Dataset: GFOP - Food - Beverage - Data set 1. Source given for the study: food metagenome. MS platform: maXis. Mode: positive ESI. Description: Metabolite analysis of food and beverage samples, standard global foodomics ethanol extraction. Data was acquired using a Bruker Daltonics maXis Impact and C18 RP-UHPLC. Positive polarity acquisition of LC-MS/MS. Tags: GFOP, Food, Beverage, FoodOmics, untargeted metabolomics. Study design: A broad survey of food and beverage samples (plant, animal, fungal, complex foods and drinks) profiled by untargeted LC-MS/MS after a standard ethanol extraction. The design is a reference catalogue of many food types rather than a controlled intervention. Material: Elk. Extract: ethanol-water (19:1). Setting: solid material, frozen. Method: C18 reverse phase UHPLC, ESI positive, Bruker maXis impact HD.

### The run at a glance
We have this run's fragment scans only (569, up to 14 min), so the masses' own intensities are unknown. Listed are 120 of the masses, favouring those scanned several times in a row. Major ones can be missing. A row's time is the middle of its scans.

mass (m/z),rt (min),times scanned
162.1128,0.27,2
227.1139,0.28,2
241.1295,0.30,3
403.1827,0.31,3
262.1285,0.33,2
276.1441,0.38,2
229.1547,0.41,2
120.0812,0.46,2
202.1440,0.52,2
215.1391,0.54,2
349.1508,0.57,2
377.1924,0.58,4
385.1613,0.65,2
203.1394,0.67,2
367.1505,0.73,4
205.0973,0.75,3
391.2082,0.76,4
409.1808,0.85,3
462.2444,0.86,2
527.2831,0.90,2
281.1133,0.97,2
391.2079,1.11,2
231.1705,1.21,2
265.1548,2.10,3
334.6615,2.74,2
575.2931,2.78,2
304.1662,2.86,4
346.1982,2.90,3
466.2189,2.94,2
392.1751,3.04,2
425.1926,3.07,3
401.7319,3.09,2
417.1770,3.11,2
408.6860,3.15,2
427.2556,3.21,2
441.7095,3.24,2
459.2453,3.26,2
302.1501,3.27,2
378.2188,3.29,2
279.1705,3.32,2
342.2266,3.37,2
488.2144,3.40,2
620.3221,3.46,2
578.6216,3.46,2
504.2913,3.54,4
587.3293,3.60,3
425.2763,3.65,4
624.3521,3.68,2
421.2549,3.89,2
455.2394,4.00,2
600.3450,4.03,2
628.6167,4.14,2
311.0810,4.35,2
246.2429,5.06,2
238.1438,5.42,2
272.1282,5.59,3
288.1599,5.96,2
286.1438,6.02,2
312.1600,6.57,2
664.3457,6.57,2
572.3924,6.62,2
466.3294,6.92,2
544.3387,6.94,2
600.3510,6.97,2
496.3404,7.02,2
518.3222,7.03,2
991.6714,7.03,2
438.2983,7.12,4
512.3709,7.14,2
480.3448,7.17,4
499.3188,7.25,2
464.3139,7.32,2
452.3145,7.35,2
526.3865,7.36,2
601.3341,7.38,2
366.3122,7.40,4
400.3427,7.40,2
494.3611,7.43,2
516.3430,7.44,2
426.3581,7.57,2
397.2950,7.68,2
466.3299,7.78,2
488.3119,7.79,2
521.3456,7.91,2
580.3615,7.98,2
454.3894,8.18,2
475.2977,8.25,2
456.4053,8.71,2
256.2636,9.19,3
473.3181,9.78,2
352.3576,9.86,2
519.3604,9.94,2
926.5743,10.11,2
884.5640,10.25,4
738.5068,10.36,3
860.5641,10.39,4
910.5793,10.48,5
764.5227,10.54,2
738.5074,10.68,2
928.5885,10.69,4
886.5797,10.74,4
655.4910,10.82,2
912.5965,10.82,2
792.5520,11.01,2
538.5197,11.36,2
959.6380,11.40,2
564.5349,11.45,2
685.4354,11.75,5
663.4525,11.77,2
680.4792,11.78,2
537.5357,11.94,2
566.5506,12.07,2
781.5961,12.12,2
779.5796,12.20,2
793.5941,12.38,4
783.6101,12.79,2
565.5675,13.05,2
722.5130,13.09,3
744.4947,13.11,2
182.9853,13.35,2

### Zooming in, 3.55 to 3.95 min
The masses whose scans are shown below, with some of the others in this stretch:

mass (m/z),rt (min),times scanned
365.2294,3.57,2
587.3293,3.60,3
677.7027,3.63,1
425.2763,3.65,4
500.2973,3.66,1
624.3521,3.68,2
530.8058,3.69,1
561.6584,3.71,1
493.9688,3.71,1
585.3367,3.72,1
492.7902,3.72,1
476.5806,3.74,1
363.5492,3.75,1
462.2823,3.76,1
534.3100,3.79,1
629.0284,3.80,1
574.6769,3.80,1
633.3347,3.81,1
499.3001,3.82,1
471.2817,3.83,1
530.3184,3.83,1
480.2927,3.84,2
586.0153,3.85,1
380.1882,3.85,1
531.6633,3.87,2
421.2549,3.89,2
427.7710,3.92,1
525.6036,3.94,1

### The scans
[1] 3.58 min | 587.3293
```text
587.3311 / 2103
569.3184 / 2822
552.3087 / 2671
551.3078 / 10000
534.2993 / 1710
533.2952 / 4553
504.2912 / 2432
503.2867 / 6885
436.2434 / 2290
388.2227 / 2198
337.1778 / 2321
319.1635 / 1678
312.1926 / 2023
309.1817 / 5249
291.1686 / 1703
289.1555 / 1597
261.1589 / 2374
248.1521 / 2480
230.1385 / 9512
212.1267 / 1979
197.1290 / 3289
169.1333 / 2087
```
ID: Formula C26H41F3N8O4 ([M+H]+), rings plus double bonds: 9. No structure assigned.
Peak formulas, by exact mass:
197.1290 C10H17N2O2+
309.1817 C16H25N2O4+
312.1926 C15H26N3O4+
551.3078 C26H38F3N8O2+ (loss of 2 H2O)
569.3184 C26H40F3N8O3+ (loss of H2O)
587.3311 precursor

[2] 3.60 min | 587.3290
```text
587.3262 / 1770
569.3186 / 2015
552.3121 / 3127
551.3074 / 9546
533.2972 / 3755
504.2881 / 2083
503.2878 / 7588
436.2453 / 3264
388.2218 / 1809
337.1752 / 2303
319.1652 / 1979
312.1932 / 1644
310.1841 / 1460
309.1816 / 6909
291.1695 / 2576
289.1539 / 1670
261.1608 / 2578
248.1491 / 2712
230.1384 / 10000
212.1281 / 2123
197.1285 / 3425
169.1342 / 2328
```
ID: Precursor loses H2O to 569.3186, 2 H2O to 551.3074, 3 H2O to 533.2972. Small ions: 169.1342 C9H17N2O+.

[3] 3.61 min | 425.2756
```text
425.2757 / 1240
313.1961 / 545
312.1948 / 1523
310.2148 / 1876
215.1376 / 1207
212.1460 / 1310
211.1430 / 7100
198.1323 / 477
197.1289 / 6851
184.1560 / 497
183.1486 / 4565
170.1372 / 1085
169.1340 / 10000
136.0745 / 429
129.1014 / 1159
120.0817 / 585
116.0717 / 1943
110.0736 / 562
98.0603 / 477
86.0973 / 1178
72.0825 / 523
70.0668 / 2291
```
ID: Ion C21H37N4O5+, likely [M+H]+ of C21H36N4O5; structure open. A better scan would help confirm this. Confidence 0.74.
Peak formulas, by exact mass:
86.0973 C5H12N+
98.0603 C5H8NO+
116.0717 C5H10NO2+
120.0817 C8H10N+
169.1340 C9H17N2O+
197.1289 C10H17N2O2+
310.2148 C18H30O4+•
425.2757 precursor
Candidates for C21H36N4O5 [M+H]+, with the chance of each:
CC(C)CC(N)C(=O)N1CCCC1C(=O)NC(C(=O)N1CCCC1C(=O)O)C(C)C (in silico), p=0.10
CCC(C)C(N)C(=O)N1CCCC1C(=O)NC(C(=O)N1CCCC1C(=O)O)C(C)C (in silico), p=0.03
none of these, p=0.87

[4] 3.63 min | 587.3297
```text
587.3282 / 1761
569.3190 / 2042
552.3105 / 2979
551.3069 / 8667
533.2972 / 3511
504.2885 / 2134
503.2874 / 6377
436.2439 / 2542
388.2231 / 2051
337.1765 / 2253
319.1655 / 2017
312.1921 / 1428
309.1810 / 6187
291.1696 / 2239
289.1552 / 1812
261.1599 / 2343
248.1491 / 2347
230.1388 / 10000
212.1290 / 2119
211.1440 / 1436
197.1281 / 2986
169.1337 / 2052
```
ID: Precursor loses H2O to 569.3190. Small ions: 169.1337 C9H17N2O+.

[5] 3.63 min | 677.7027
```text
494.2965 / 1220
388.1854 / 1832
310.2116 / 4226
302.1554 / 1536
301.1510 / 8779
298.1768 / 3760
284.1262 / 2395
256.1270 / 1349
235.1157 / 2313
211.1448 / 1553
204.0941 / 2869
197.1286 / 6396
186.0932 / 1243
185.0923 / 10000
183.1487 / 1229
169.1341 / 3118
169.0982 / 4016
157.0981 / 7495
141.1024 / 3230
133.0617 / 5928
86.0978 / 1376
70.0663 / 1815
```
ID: Small ions: 169.1341 C9H17N2O+, 169.0982 C8H13N2O2+, 157.0981 C7H13N2O2+, 141.1024 C7H13N2O+.

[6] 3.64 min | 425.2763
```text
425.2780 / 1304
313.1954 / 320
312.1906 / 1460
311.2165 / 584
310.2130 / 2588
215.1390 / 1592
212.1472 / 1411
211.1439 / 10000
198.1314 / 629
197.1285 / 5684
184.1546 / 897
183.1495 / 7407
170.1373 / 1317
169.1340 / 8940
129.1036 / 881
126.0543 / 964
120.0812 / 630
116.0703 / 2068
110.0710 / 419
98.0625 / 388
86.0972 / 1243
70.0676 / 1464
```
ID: Ion C21H37N4O5+, likely [M+H]+ of C21H36N4O5; structure open. Confidence 1.00.
Peak formulas, by exact mass:
86.0972 C5H12N+
110.0710 C5H8N3+
116.0703 C5H10NO2+
120.0812 C8H10N+
169.1340 C9H17N2O+
183.1495 C10H19N2O+
197.1285 C10H17N2O2+
211.1439 C11H19N2O2+
215.1390 C10H19N2O3+
310.2130 C16H28N3O3+
425.2780 precursor
Candidates for C21H36N4O5 [M+H]+, with the chance of each:
CC(C)CC(N)C(=O)N1CCCC1C(=O)NC(C(=O)N1CCCC1C(=O)O)C(C)C (in silico), p=0.14
CCC(C)C(N)C(=O)N1CCCC1C(=O)NC(C(=O)N1CCCC1C(=O)O)C(C)C (in silico), p=0.04
none of these, p=0.82

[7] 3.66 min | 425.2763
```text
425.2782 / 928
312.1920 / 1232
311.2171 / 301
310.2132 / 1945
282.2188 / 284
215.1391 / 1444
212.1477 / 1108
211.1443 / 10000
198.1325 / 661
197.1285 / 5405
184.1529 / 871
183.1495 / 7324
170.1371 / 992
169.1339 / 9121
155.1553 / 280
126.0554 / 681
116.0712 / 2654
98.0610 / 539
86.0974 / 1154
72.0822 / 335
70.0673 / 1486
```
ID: Ion C21H37N4O5+, likely [M+H]+ of C21H36N4O5; structure open. Confidence 1.00.
Peak formulas, by exact mass:
86.0974 C5H12N+
98.0610 C5H8NO+
116.0712 C5H10NO2+
126.0554 C6H8NO2+
169.1339 C9H17N2O+
183.1495 C10H19N2O+
197.1285 C10H17N2O2+
211.1443 C11H19N2O2+
215.1391 C10H19N2O3+
310.2132 C16H28N3O3+
312.1920 C15H26N3O4+
425.2782 precursor
Candidates for C21H36N4O5 [M+H]+, with the chance of each:
CC(C)CC(N)C(=O)N1CCCC1C(=O)NC(C(=O)N1CCCC1C(=O)O)C(C)C (in silico), p=0.14
CCC(C)C(N)C(=O)N1CCCC1C(=O)NC(C(=O)N1CCCC1C(=O)O)C(C)C (in silico), p=0.04
none of these, p=0.82

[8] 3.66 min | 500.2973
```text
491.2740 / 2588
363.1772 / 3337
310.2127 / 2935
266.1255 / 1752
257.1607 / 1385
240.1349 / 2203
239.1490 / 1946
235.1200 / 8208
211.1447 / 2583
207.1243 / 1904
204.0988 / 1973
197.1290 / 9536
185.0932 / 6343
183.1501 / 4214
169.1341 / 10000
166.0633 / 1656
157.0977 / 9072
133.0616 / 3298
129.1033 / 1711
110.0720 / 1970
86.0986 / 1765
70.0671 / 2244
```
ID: Small ions: 169.1341 C9H17N2O+, 157.0977 C7H13N2O2+, 110.0720 C5H8N3+. Commonly read as 110.0720 (histidine immonium), though other structures fit.

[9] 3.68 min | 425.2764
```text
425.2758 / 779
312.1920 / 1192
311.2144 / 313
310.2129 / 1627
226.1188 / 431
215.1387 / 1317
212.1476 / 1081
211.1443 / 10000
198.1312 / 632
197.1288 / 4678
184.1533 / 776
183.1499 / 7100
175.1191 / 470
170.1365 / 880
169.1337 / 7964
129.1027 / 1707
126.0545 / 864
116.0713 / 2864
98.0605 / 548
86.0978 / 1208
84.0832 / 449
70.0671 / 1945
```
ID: Ion C21H37N4O5+, likely [M+H]+ of C21H36N4O5; structure open. Confidence 0.95.
Peak formulas, by exact mass:
98.0605 C5H8NO+
116.0713 C5H10NO2+
126.0545 C6H8NO2+
129.1027 C6H13N2O+
169.1337 C9H17N2O+
175.1191 C6H15N4O2+
183.1499 C10H19N2O+
197.1288 C10H17N2O2+
211.1443 C11H19N2O2+
215.1387 C10H19N2O3+
226.1188 C10H16N3O3+
310.2129 C16H28N3O3+
312.1920 C15H26N3O4+
425.2758 precursor
Candidates for C21H36N4O5 [M+H]+, with the chance of each:
CC(C)CC(N)C(=O)N1CCCC1C(=O)NC(C(=O)N1CCCC1C(=O)O)C(C)C (in silico), p=0.11
CCC(C)C(N)C(=O)N1CCCC1C(=O)NC(C(=O)N1CCCC1C(=O)O)C(C)C (in silico), p=0.03
none of these, p=0.86

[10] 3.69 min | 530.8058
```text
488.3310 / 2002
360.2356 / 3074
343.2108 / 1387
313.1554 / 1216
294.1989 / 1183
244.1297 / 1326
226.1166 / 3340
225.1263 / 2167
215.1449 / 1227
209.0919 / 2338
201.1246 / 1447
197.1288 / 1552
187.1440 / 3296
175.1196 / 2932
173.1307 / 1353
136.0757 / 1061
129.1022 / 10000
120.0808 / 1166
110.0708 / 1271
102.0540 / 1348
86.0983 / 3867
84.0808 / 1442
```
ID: Small ions: 136.0757 C8H10NO+, 129.1022 C6H13N2O+, 120.0808 C8H10N+, 84.0808 C5H10N+.

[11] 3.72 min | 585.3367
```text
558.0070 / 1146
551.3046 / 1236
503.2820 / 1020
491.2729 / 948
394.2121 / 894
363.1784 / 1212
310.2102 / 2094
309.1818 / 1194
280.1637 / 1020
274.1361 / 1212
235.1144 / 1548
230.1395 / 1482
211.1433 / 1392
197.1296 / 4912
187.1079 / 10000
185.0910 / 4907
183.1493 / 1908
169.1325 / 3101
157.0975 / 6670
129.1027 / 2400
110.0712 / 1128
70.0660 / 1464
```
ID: Best ion formula, uncertain: C25H45N8O8+. The call may need more than this one scan. Confidence 0.69.
Peak formulas, by exact mass:
70.0660 C4H8N+
110.0712 C5H8N3+
129.1027 C6H13N2O+
157.0975 C7H13N2O2+
183.1493 C10H19N2O+
185.0910 C6H11N5O2+•
187.1079 C8H15N2O3+
197.1296 C10H17N2O2+
211.1433 C9H17N5O+•
230.1395 C11H20NO4+
274.1361 C6H20N5O7+
309.1818 C16H25N2O4+
310.2102 C11H28N5O5+
491.2729 C22H35N8O5+
503.2820 C21H39N6O8+ (loss of C4H6N2)
Candidates for C25H44N8O8 [M+H]+, with the chance of each:
CC(C)C(NC(=O)C1CCCN1C(=O)C(CC(=O)O)NC(=O)C(NC(=O)C(N)CCCNC(=N)N)C(C)C)C(=O)O (in silico), p=0.10
none of these, p=0.90

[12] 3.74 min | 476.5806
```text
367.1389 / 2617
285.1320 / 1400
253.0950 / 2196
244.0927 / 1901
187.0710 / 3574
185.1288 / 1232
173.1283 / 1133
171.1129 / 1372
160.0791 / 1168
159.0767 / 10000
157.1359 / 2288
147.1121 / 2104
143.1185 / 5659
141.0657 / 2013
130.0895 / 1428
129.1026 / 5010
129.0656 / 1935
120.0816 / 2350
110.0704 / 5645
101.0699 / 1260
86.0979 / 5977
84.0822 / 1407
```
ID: Small ions: 171.1129 C8H15N2O2+, 159.0767 C6H11N2O3+, 143.1185 C7H15N2O+, 141.0657 C6H9N2O2+, 129.1026 C6H13N2O+, 129.0656 C5H9N2O2+, 120.0816 C8H10N+. Commonly read as 120.0816 (phenylalanine immonium), though other structures fit.

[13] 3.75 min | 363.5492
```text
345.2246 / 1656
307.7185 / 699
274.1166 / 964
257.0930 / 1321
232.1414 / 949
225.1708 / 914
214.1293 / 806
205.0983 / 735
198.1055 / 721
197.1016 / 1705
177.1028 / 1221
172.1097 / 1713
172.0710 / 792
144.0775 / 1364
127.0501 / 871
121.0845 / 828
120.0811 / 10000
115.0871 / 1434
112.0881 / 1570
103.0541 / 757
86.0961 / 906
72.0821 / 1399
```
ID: Small ions: 144.0775 C5H10N3O2+, 127.0501 C5H7N2O2+, 120.0811 C8H10N+, 115.0871 C5H11N2O+, 103.0541 C8H7+, 86.0961 C5H12N+. Commonly read as 120.0811 (phenylalanine immonium), though other structures fit.

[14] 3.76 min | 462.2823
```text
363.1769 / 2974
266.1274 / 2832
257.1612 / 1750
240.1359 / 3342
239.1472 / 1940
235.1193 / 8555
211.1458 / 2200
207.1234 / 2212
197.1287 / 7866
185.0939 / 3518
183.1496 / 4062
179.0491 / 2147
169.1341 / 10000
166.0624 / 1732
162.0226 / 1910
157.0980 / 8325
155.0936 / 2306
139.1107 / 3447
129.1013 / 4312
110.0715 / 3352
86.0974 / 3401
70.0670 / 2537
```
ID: Small ions: 169.1341 C9H17N2O+, 157.0980 C7H13N2O2+, 110.0715 C5H8N3+. Commonly read as 110.0715 (histidine immonium), though other structures fit.

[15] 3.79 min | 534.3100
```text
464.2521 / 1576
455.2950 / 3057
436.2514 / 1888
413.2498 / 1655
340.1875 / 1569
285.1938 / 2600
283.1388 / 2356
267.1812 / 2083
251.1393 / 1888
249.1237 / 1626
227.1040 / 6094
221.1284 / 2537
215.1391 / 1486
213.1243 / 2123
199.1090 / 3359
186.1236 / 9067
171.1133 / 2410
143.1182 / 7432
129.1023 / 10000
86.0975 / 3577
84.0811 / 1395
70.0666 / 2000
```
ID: Small ions: 171.1133 C8H15N2O2+, 143.1182 C7H15N2O+, 129.1023 C6H13N2O+, 84.0811 C5H10N+.

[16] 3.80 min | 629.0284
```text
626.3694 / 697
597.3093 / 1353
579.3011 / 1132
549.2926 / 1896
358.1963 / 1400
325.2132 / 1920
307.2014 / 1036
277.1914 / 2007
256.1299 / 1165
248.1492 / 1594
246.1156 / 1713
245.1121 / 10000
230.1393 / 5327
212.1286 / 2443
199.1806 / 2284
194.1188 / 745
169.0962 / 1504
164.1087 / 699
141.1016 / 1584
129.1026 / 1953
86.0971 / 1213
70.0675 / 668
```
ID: Small ions: 129.1026 C6H13N2O+, 86.0971 C5H12N+.

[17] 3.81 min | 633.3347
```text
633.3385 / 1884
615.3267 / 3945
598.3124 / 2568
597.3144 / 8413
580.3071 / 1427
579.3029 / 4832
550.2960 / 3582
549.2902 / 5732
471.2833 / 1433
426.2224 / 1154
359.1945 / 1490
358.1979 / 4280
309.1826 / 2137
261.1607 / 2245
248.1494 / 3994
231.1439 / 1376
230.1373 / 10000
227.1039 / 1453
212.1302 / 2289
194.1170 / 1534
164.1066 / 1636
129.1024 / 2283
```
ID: Precursor loses H2O to 615.3267, 2 H2O to 597.3144, 3 H2O to 579.3029, C6H10O5 to 471.2833. Small ions: 129.1024 C6H13N2O+.

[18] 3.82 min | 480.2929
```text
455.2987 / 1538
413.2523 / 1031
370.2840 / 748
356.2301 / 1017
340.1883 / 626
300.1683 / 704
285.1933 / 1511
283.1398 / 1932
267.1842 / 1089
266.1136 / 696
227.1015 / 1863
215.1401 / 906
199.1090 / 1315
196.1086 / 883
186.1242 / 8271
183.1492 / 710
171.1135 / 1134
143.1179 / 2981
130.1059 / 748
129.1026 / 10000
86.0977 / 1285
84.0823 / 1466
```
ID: Small ions: 171.1135 C8H15N2O2+, 143.1179 C7H15N2O+, 129.1026 C6H13N2O+.

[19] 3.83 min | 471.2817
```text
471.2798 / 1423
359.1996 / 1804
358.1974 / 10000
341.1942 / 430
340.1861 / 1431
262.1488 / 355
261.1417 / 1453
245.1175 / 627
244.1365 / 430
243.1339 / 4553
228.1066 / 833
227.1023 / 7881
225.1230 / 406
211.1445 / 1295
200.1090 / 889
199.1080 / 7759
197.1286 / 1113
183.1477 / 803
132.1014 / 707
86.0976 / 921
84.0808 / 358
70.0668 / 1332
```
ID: Ion C22H39N4O7+, likely [M+H]+ of C22H38N4O7; structure open. Confidence 0.99.
Peak formulas, by exact mass:
86.0976 C5H12N+
132.1014 C6H14NO2+
197.1286 C10H17N2O2+
199.1080 C9H15N2O3+
211.1445 C11H19N2O2+
225.1230 C11H17N2O3+
227.1023 C10H15N2O4+
243.1339 C11H19N2O4+
245.1175 C15H17O3+
358.1974 C16H28N3O6+
471.2798 precursor

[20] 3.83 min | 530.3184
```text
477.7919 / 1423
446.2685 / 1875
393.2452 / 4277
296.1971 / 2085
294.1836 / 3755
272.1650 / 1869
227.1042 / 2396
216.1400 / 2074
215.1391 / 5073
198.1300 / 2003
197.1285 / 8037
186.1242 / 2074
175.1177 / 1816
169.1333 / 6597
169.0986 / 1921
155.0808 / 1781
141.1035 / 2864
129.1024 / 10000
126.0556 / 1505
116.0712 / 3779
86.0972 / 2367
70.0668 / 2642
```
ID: Small ions: 129.1024 C6H13N2O+, 126.0556 C6H8NO2+, 116.0712 C5H10NO2+, 86.0972 C5H12N+. Commonly read as 86.0972 (leucine or isoleucine immonium), though other structures fit.

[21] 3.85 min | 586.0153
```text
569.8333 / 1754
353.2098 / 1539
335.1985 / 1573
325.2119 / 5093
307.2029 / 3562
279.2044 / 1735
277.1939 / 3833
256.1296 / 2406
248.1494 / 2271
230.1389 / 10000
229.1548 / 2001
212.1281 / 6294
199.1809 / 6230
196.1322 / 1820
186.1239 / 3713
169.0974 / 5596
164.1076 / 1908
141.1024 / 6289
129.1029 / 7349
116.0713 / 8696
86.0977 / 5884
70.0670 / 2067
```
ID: Small ions: 169.0974 C8H13N2O2+, 164.1076 C10H14NO+, 141.1024 C7H13N2O+, 129.1029 C6H13N2O+, 116.0713 C5H10NO2+.

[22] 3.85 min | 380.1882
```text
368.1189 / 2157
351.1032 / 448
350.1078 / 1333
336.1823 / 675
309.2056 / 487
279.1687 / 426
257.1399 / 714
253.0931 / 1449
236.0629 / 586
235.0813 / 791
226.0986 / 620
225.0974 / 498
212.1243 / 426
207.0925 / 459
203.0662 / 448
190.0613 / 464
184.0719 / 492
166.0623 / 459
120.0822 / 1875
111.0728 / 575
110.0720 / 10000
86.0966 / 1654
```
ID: Small ions: 110.0720 C5H8N3+, 86.0966 C5H12N+. Commonly read as 110.0720 (histidine immonium), though other structures fit.

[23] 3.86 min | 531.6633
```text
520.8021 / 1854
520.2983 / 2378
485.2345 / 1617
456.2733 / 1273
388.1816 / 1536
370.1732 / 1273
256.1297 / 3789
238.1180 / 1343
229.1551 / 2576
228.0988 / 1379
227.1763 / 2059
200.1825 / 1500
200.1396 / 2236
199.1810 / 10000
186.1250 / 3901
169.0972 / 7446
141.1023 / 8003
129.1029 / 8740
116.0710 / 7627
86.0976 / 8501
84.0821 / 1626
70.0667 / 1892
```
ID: Small ions: 141.1023 C7H13N2O+, 129.1029 C6H13N2O+, 116.0710 C5H10NO2+.

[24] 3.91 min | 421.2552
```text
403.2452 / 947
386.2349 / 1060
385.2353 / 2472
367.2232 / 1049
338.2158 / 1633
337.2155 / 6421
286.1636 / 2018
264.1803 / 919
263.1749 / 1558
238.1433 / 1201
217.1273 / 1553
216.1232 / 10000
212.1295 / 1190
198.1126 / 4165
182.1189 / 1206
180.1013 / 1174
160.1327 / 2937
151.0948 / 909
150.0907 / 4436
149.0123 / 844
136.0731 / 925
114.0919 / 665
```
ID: Precursor loses 2 H2O to 385.2353, 3 H2O to 367.2232. Small ions: 114.0919 C6H12NO+.

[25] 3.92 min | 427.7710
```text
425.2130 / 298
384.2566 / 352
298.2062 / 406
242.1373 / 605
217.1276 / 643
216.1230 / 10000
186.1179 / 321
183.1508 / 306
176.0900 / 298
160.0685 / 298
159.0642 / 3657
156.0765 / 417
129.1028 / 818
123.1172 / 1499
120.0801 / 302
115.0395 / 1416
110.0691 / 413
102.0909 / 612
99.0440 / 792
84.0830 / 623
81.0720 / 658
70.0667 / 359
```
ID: Small ions: 129.1028 C6H13N2O+, 123.1172 C9H15+, 115.0395 C5H7O3+, 99.0440 C5H7O2+.

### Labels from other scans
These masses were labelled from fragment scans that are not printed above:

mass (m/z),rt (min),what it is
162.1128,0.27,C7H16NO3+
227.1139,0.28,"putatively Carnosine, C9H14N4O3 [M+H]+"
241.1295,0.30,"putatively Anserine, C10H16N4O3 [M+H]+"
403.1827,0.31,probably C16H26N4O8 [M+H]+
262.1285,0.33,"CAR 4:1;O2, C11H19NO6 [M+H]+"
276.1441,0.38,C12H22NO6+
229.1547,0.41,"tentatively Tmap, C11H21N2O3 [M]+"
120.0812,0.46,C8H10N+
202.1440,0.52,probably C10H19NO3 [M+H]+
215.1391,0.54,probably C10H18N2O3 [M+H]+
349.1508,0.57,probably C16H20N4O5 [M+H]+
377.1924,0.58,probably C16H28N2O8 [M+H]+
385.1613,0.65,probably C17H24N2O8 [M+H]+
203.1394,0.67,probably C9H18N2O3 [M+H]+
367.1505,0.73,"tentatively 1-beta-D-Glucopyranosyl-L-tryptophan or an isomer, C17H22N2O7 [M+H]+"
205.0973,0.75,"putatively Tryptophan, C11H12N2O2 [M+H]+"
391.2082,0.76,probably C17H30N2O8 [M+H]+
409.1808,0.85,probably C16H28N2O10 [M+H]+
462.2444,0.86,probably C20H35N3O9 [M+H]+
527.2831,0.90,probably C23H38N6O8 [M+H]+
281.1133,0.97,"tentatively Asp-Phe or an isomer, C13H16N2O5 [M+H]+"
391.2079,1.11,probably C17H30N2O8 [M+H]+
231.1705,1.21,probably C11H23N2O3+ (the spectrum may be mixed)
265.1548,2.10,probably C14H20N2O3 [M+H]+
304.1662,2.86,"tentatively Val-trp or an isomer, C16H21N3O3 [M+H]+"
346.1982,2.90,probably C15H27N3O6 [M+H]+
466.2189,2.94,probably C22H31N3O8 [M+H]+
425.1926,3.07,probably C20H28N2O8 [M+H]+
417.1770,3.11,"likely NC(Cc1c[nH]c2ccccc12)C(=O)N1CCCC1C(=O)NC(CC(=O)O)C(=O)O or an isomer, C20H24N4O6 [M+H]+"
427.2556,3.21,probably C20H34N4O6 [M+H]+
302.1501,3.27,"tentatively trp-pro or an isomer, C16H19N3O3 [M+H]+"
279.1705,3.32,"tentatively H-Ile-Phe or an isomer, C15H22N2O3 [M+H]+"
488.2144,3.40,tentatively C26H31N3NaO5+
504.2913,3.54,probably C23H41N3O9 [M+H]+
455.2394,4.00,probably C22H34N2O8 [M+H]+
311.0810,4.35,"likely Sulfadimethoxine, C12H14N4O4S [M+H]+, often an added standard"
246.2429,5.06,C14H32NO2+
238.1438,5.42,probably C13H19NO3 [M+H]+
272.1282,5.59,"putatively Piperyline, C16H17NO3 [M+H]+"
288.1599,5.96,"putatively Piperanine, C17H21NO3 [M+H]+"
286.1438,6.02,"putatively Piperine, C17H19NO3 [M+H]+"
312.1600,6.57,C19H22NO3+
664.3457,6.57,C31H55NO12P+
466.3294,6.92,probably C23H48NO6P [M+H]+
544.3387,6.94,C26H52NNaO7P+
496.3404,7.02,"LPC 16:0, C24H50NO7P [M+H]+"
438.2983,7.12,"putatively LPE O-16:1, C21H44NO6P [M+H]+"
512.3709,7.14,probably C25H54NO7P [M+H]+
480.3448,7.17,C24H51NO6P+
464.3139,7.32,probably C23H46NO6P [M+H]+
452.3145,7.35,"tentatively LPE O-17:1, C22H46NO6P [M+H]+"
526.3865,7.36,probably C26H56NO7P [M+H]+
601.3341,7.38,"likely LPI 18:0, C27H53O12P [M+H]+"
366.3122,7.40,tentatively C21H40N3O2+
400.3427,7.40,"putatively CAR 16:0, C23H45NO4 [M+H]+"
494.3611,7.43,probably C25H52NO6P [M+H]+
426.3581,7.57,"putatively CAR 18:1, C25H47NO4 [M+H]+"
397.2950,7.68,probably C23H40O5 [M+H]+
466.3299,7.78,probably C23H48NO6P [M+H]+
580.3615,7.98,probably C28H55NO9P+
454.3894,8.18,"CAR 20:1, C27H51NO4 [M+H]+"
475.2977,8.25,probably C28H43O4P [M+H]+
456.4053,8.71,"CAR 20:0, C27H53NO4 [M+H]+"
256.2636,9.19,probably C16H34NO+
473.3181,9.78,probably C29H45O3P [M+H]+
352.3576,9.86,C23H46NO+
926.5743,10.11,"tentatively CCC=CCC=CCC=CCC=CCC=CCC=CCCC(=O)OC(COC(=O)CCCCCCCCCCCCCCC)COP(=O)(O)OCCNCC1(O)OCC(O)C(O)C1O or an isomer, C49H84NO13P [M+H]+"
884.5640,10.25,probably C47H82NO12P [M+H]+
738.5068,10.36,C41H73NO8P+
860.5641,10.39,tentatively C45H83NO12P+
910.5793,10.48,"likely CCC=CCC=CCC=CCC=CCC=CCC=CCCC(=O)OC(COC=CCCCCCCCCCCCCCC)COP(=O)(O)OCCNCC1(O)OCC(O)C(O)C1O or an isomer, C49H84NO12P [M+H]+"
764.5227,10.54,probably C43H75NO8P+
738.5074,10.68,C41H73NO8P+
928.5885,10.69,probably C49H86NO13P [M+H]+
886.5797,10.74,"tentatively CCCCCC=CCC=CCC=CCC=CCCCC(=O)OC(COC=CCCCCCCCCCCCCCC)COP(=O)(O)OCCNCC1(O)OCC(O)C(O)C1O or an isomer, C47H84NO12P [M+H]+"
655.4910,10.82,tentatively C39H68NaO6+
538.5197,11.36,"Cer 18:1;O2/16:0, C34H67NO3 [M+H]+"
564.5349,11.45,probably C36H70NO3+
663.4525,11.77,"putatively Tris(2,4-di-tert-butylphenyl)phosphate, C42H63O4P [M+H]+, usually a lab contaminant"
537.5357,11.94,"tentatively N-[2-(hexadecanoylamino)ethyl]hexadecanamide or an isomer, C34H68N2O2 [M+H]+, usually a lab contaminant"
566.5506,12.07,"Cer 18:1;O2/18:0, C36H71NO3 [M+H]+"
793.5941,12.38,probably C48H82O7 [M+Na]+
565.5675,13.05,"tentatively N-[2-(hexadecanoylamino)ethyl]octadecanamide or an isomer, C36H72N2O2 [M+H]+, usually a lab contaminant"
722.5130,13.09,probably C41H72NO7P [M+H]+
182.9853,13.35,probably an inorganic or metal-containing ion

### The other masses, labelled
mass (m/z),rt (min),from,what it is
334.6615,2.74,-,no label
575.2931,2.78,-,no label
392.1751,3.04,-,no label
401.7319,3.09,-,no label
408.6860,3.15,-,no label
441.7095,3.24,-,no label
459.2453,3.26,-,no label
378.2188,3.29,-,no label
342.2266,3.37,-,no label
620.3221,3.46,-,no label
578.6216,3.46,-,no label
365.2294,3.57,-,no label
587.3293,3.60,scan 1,probably C26H41F3N8O4 [M+H]+
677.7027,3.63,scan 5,no label
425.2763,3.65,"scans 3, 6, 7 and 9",probably C21H36N4O5 [M+H]+
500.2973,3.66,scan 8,no label
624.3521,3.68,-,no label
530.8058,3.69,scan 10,no label
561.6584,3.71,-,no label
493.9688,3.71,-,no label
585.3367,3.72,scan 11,tentatively C25H45N8O8+
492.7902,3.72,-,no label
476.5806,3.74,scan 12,no label
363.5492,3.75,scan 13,no label
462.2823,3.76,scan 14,no label
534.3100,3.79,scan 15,no label
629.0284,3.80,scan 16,no label
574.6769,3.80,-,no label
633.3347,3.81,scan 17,no label
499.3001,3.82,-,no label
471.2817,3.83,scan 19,probably C22H38N4O7 [M+H]+
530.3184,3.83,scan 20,no label
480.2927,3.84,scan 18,no label
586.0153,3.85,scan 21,no label
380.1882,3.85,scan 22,no label
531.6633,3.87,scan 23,no label
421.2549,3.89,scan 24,no label
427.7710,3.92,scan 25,no label
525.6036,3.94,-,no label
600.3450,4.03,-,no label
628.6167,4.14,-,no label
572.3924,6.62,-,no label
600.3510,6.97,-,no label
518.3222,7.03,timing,probably [M+Na]+ of the molecule that gives 496.3404 (LPC 16:0)
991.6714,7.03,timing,probably [2M+H]+ of the molecule that gives 496.3404 (LPC 16:0)
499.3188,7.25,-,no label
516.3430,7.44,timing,probably [M+Na]+ of the molecule that gives 494.3611 (C25H52NO6P)
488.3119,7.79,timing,probably [M+Na]+ of the molecule that gives 466.3299 (C23H48NO6P)
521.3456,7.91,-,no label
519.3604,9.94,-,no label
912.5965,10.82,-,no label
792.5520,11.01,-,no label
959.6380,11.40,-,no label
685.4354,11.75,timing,"probably [M+Na]+ of the molecule that gives 663.4525 (putatively Tris(2,4-di-tert-butylphenyl)phosphate), usually a lab contaminant"
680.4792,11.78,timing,"probably [M+NH4]+ of the molecule that gives 663.4525 (putatively Tris(2,4-di-tert-butylphenyl)phosphate), usually a lab contaminant"
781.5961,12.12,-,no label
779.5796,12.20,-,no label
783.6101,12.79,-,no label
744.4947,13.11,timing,probably [M+Na]+ of the molecule that gives 722.5130 (C41H72NO7P)

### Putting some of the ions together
- At 7.02 min, 3 masses probably come from one molecule, LPC 16:0 (C24H50NO7P): 496.3404 [M+H]+, 518.3222 [M+Na]+ and 991.6714 [2M+H]+.
- At 7.43 min, 2 masses probably come from one molecule, C25H52NO6P: 494.3611 [M+H]+ and 516.3430 [M+Na]+.
- At 7.78 min, 2 masses probably come from one molecule, C23H48NO6P: 466.3299 [M+H]+ and 488.3119 [M+Na]+.
- At 11.77 min, 3 masses probably come from one molecule, putatively Tris(2,4-di-tert-butylphenyl)phosphate (C42H63O4P), usually a lab contaminant: 663.4525 [M+H]+, 685.4354 [M+Na]+ and 680.4792 [M+NH4]+.
- At 13.09 min, 2 masses probably come from one molecule, C41H72NO7P: 722.5130 [M+H]+ and 744.4947 [M+Na]+.